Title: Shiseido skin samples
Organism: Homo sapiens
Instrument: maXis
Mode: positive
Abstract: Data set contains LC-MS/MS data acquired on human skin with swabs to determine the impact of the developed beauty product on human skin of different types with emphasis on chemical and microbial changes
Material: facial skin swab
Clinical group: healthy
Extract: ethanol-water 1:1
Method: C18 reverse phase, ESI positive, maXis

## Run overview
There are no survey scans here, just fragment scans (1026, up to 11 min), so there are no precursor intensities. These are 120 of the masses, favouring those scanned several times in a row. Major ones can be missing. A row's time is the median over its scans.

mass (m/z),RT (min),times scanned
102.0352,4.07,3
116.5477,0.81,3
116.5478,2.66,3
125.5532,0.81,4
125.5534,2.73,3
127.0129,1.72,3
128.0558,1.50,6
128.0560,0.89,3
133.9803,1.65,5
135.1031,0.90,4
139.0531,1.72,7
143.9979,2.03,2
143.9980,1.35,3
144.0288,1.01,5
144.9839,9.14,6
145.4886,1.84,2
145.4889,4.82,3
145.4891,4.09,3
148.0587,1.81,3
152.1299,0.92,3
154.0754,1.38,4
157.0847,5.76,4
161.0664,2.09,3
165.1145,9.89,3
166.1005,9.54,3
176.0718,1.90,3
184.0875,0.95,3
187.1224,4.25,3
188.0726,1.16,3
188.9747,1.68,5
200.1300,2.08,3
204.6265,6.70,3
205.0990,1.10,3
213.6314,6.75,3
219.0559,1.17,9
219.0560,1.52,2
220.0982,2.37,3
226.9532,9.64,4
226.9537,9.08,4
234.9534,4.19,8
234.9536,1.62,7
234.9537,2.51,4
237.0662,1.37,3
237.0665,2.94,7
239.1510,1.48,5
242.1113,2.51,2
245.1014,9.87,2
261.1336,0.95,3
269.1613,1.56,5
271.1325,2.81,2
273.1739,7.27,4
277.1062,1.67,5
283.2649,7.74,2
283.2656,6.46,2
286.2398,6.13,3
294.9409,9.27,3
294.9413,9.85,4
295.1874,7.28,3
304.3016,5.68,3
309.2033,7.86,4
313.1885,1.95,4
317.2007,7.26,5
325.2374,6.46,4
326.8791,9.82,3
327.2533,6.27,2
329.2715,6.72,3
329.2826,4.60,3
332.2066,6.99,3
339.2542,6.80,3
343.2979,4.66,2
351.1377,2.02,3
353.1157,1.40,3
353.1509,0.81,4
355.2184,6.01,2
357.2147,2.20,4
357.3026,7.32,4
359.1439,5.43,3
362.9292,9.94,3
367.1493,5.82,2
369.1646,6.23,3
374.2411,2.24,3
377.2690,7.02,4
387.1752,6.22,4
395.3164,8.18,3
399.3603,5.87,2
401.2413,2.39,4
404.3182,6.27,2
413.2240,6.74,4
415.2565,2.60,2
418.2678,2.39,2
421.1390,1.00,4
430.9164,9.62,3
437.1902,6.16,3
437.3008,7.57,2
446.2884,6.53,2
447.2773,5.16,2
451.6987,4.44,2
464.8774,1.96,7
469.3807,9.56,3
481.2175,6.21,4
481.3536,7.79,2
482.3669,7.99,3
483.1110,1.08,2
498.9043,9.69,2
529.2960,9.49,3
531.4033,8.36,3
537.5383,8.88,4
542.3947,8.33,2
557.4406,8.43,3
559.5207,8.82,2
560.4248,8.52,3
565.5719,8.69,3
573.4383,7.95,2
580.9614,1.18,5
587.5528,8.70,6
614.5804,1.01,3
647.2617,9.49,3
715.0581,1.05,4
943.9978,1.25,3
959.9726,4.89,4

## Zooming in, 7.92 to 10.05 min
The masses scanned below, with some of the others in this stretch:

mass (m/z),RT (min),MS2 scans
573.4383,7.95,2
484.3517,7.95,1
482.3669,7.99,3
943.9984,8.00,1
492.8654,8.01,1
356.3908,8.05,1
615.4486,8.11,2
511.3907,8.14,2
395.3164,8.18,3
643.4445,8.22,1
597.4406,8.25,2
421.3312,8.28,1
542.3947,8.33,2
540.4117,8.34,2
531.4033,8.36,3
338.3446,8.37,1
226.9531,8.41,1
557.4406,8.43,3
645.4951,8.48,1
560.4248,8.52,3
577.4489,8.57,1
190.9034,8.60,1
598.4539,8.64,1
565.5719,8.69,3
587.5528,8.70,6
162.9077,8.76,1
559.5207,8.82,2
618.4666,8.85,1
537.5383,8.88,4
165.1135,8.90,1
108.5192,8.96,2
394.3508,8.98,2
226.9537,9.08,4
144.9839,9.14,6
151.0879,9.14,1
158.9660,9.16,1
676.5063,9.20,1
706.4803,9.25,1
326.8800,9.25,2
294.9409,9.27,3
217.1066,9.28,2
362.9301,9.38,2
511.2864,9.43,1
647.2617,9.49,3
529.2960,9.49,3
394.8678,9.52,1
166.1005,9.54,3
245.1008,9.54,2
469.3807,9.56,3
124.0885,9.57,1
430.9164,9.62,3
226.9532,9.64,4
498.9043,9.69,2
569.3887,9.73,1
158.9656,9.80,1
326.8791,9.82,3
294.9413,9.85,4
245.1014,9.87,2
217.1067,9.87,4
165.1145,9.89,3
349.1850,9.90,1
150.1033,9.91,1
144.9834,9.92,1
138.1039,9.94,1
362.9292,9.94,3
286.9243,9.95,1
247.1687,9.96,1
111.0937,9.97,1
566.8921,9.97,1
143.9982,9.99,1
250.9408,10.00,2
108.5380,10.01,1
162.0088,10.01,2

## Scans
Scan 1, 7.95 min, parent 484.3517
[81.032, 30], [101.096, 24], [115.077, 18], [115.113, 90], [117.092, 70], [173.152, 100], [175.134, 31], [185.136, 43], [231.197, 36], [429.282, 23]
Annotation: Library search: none. No confident formula. Low-mass fragments fit 115.077 C6H11O2+.

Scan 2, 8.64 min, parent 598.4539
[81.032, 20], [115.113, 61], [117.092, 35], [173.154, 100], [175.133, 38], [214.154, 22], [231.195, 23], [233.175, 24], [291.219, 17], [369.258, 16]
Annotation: Likely formula C30H60O10 ([M+NH4]+, ion C30H64NO10+).
Fragment ions:
  233.175 = C12H25O4+
  231.195 = C13H27O3+
  175.133 = C9H19O3+
  173.154 = C10H21O2+
  117.092 = C6H13O2+
  115.113 = C7H15O+
  81.032 = C5H5O+

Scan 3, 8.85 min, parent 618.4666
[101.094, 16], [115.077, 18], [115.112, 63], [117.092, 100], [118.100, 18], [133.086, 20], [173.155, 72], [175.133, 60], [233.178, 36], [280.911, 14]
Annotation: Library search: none. Ranked ion formulas (unconfirmed): C37H65NO4P+, score 0.09.

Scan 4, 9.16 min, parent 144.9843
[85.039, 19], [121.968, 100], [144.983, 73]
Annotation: Ion formula probably C5H2N2NaS+. This scan alone may not settle the call. Much of the strong signal is not assigned to this ion.

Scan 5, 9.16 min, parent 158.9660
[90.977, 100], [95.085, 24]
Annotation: Reads as salt cluster ion. This scan alone may not settle the call.

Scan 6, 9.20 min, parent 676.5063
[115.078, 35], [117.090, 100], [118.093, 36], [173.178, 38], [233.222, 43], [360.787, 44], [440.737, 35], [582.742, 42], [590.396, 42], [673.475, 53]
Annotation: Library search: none. No confident formula. Low-mass fragments fit 173.178 C8H21N4+.

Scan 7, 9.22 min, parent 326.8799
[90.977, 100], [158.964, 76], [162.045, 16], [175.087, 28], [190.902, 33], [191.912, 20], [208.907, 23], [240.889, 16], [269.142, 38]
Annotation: Reads as inorganic or metal-containing ion. This scan alone may not settle the call.

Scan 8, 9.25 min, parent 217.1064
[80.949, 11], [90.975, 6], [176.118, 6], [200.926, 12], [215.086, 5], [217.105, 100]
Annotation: Reads as inorganic or metal-containing ion. This scan alone may not settle the call.

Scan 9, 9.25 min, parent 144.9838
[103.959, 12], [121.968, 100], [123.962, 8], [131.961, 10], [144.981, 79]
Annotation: Ion formula probably C5H2N2NaS+. This scan alone may not settle the call. Much of the strong signal is not assigned to this ion.

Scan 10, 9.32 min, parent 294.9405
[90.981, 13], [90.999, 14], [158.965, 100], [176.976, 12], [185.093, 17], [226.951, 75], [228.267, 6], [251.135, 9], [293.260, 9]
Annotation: Reads as salt cluster ion.

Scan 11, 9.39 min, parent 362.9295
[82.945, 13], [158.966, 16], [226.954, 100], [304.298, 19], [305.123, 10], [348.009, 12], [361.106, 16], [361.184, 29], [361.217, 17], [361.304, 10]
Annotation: Reads as salt cluster ion. This scan alone may not settle the call.

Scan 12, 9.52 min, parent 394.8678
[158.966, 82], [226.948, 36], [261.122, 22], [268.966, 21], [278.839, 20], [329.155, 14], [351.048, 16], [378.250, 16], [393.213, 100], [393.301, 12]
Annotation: Reads as inorganic or metal-containing ion.

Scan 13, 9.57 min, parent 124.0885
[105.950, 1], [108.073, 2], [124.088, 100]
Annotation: Ion formula probably C6H10N3+. This scan alone may not settle the call.

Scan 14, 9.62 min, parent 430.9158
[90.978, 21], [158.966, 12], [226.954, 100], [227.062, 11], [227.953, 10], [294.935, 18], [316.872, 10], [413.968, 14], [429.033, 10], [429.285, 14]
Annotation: Reads as salt cluster ion.

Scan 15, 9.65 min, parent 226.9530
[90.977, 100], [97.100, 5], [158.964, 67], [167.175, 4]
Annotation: Reads as salt cluster ion.

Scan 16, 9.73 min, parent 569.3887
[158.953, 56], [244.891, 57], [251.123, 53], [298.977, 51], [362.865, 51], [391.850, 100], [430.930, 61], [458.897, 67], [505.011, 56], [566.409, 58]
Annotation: Ion formula probably C33H54NaO6+. This ion alone may not settle the call.

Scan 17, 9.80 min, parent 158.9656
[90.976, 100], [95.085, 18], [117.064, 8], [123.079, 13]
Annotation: Reads as salt cluster ion. This scan alone may not settle the call.

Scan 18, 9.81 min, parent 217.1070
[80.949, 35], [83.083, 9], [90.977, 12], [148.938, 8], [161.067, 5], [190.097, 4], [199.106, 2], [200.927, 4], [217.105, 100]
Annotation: Reads as inorganic or metal-containing ion. This scan alone may not settle the call.

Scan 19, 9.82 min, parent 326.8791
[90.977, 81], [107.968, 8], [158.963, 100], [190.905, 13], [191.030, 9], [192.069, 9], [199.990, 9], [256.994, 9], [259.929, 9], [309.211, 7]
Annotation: Reads as inorganic or metal-containing ion. This scan alone may not settle the call.

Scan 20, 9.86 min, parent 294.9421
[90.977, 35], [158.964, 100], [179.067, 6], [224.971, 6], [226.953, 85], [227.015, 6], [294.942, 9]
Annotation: Reads as salt cluster ion.

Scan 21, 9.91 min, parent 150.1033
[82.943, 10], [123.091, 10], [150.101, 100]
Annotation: Likely formula C8H11N3 ([M+H]+, ion C8H12N3+). This scan alone may not settle the call.
Fragment ions:
  150.101 = C8H12N3+ (precursor)
  123.091 = C7H11N2+ loss of HCN
Chance of each structure for C8H11N3 [M+H]+:
  1,7-dimethyl-6,7-dihydroimidazo[4,5-c]pyridine, CC1CN=Cc2ncn(C)c21 (6%)
  1-ethyl-5-(2-isocyanoethyl)pyrazole, [C-]#[N+]CCc1ccnn1CC (4%)
  not listed (90%)

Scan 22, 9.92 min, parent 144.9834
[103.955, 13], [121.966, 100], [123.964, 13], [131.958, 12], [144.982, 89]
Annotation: Ion formula probably C5H2N2NaS+. This scan alone may not settle the call. Much of the strong signal is not assigned to this ion.

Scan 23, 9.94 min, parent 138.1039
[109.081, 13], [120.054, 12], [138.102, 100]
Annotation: Ion formula probably C7H12N3+. This scan alone may not settle the call.

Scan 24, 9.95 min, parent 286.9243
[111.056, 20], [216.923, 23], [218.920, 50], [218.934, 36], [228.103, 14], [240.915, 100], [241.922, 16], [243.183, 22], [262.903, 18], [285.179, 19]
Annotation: Reads as inorganic or metal-containing ion. This scan alone may not settle the call.

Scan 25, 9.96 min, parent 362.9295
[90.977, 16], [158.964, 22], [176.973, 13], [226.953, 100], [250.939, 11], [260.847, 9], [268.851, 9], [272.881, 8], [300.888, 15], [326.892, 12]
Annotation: Reads as salt cluster ion. This scan alone may not settle the call.

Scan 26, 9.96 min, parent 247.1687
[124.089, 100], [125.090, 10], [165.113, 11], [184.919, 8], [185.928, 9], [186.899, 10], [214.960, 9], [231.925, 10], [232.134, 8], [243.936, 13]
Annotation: Ion formula probably C12H19N6+. This scan alone may not settle the call.
Fragment ions:
  165.113 = C8H13N4+ loss of C4H6N2
  124.089 = C6H10N3+

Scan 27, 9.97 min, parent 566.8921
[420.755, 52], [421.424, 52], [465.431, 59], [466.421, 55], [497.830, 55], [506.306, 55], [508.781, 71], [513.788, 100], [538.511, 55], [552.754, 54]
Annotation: Reads as salt cluster ion. This scan alone may not settle the call.

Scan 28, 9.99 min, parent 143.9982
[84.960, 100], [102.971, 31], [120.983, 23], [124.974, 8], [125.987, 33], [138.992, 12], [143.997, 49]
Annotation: Reads as inorganic or metal-containing ion.

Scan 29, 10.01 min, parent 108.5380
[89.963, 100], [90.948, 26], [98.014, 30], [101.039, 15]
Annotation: Reads as inorganic or metal-containing ion. This scan alone may not settle the call.

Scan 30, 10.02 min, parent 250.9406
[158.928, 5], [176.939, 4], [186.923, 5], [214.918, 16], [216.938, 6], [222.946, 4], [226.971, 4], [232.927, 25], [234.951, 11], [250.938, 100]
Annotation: Reads as inorganic or metal-containing ion.

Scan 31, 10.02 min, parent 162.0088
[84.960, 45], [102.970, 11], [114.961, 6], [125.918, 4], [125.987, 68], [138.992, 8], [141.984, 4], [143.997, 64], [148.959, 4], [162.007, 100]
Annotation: Reads as inorganic or metal-containing ion.

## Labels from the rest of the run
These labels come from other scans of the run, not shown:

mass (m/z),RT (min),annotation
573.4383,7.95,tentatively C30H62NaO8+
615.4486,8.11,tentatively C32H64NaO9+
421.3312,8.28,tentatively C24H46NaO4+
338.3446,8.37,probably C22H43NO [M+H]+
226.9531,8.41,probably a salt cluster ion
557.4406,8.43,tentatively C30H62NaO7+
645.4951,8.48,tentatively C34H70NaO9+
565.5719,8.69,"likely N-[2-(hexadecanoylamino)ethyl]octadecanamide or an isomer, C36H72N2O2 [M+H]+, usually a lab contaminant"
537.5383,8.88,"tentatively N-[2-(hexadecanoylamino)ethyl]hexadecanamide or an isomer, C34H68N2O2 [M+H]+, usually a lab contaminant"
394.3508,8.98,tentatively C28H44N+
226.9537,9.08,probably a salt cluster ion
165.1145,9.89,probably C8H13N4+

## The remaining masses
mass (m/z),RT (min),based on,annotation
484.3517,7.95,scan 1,unassigned
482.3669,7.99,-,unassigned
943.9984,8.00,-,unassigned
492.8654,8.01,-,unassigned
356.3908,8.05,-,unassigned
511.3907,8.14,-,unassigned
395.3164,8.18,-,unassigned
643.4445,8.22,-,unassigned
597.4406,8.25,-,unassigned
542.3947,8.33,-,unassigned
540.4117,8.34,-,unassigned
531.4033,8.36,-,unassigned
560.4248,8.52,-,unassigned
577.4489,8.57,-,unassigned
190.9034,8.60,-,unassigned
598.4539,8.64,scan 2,probably C30H60O10 [M+NH4]+
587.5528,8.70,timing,"probably [M+Na]+ of the molecule that gives 565.5719 (likely N-[2-(hexadecanoylamino)ethyl]octadecanamide or an isomer), usually a lab contaminant"
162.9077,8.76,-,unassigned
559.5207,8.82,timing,"probably [M+Na]+ of the molecule that gives 537.5383 (tentatively N-[2-(hexadecanoylamino)ethyl]hexadecanamide or an isomer), usually a lab contaminant"
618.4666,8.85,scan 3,unassigned
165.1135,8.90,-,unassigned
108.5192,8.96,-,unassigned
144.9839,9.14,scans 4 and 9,tentatively C5H2N2NaS+ (the spectrum may be mixed)
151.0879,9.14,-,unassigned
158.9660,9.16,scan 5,probably a salt cluster ion
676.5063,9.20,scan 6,unassigned
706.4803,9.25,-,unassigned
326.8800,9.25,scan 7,probably an inorganic or metal-containing ion
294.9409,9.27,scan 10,probably a salt cluster ion
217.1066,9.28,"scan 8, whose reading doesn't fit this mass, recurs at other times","unassigned (perhaps background, or a peak's tail)"
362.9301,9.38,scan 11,probably a salt cluster ion
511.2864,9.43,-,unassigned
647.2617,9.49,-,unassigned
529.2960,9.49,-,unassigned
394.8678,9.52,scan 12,probably an inorganic or metal-containing ion
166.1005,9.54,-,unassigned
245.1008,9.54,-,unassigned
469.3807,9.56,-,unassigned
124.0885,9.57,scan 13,tentatively C6H10N3+
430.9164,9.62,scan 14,probably a salt cluster ion
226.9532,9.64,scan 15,probably a salt cluster ion
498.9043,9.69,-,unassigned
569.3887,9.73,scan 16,tentatively C33H54NaO6+
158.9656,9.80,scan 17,probably a salt cluster ion
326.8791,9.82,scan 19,probably an inorganic or metal-containing ion
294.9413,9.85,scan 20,probably a salt cluster ion
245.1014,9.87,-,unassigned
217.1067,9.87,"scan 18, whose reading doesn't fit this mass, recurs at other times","unassigned (perhaps background, or a peak's tail)"
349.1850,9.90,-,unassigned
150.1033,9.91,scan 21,probably C8H11N3 [M+H]+
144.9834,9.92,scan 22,tentatively C5H2N2NaS+ (the spectrum may be mixed)
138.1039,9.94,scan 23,tentatively C7H12N3+
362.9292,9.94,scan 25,probably a salt cluster ion
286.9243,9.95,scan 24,probably an inorganic or metal-containing ion
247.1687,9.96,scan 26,tentatively C12H19N6+
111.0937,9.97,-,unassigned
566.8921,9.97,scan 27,probably a salt cluster ion
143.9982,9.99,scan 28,probably an inorganic or metal-containing ion
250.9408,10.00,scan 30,probably an inorganic or metal-containing ion
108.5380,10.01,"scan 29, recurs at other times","probably an inorganic or metal-containing ion (perhaps background, or a peak's tail)"
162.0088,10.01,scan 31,probably an inorganic or metal-containing ion

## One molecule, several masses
- At 8.69 min, 2 masses probably come from one molecule, likely N-[2-(hexadecanoylamino)ethyl]octadecanamide or an isomer (C36H72N2O2), usually a lab contaminant: 565.5719 [M+H]+ and 587.5528 [M+Na]+.
- At 8.88 min, 2 masses probably come from one molecule, tentatively N-[2-(hexadecanoylamino)ethyl]hexadecanamide or an isomer (C34H68N2O2), usually a lab contaminant: 537.5383 [M+H]+ and 559.5207 [M+Na]+.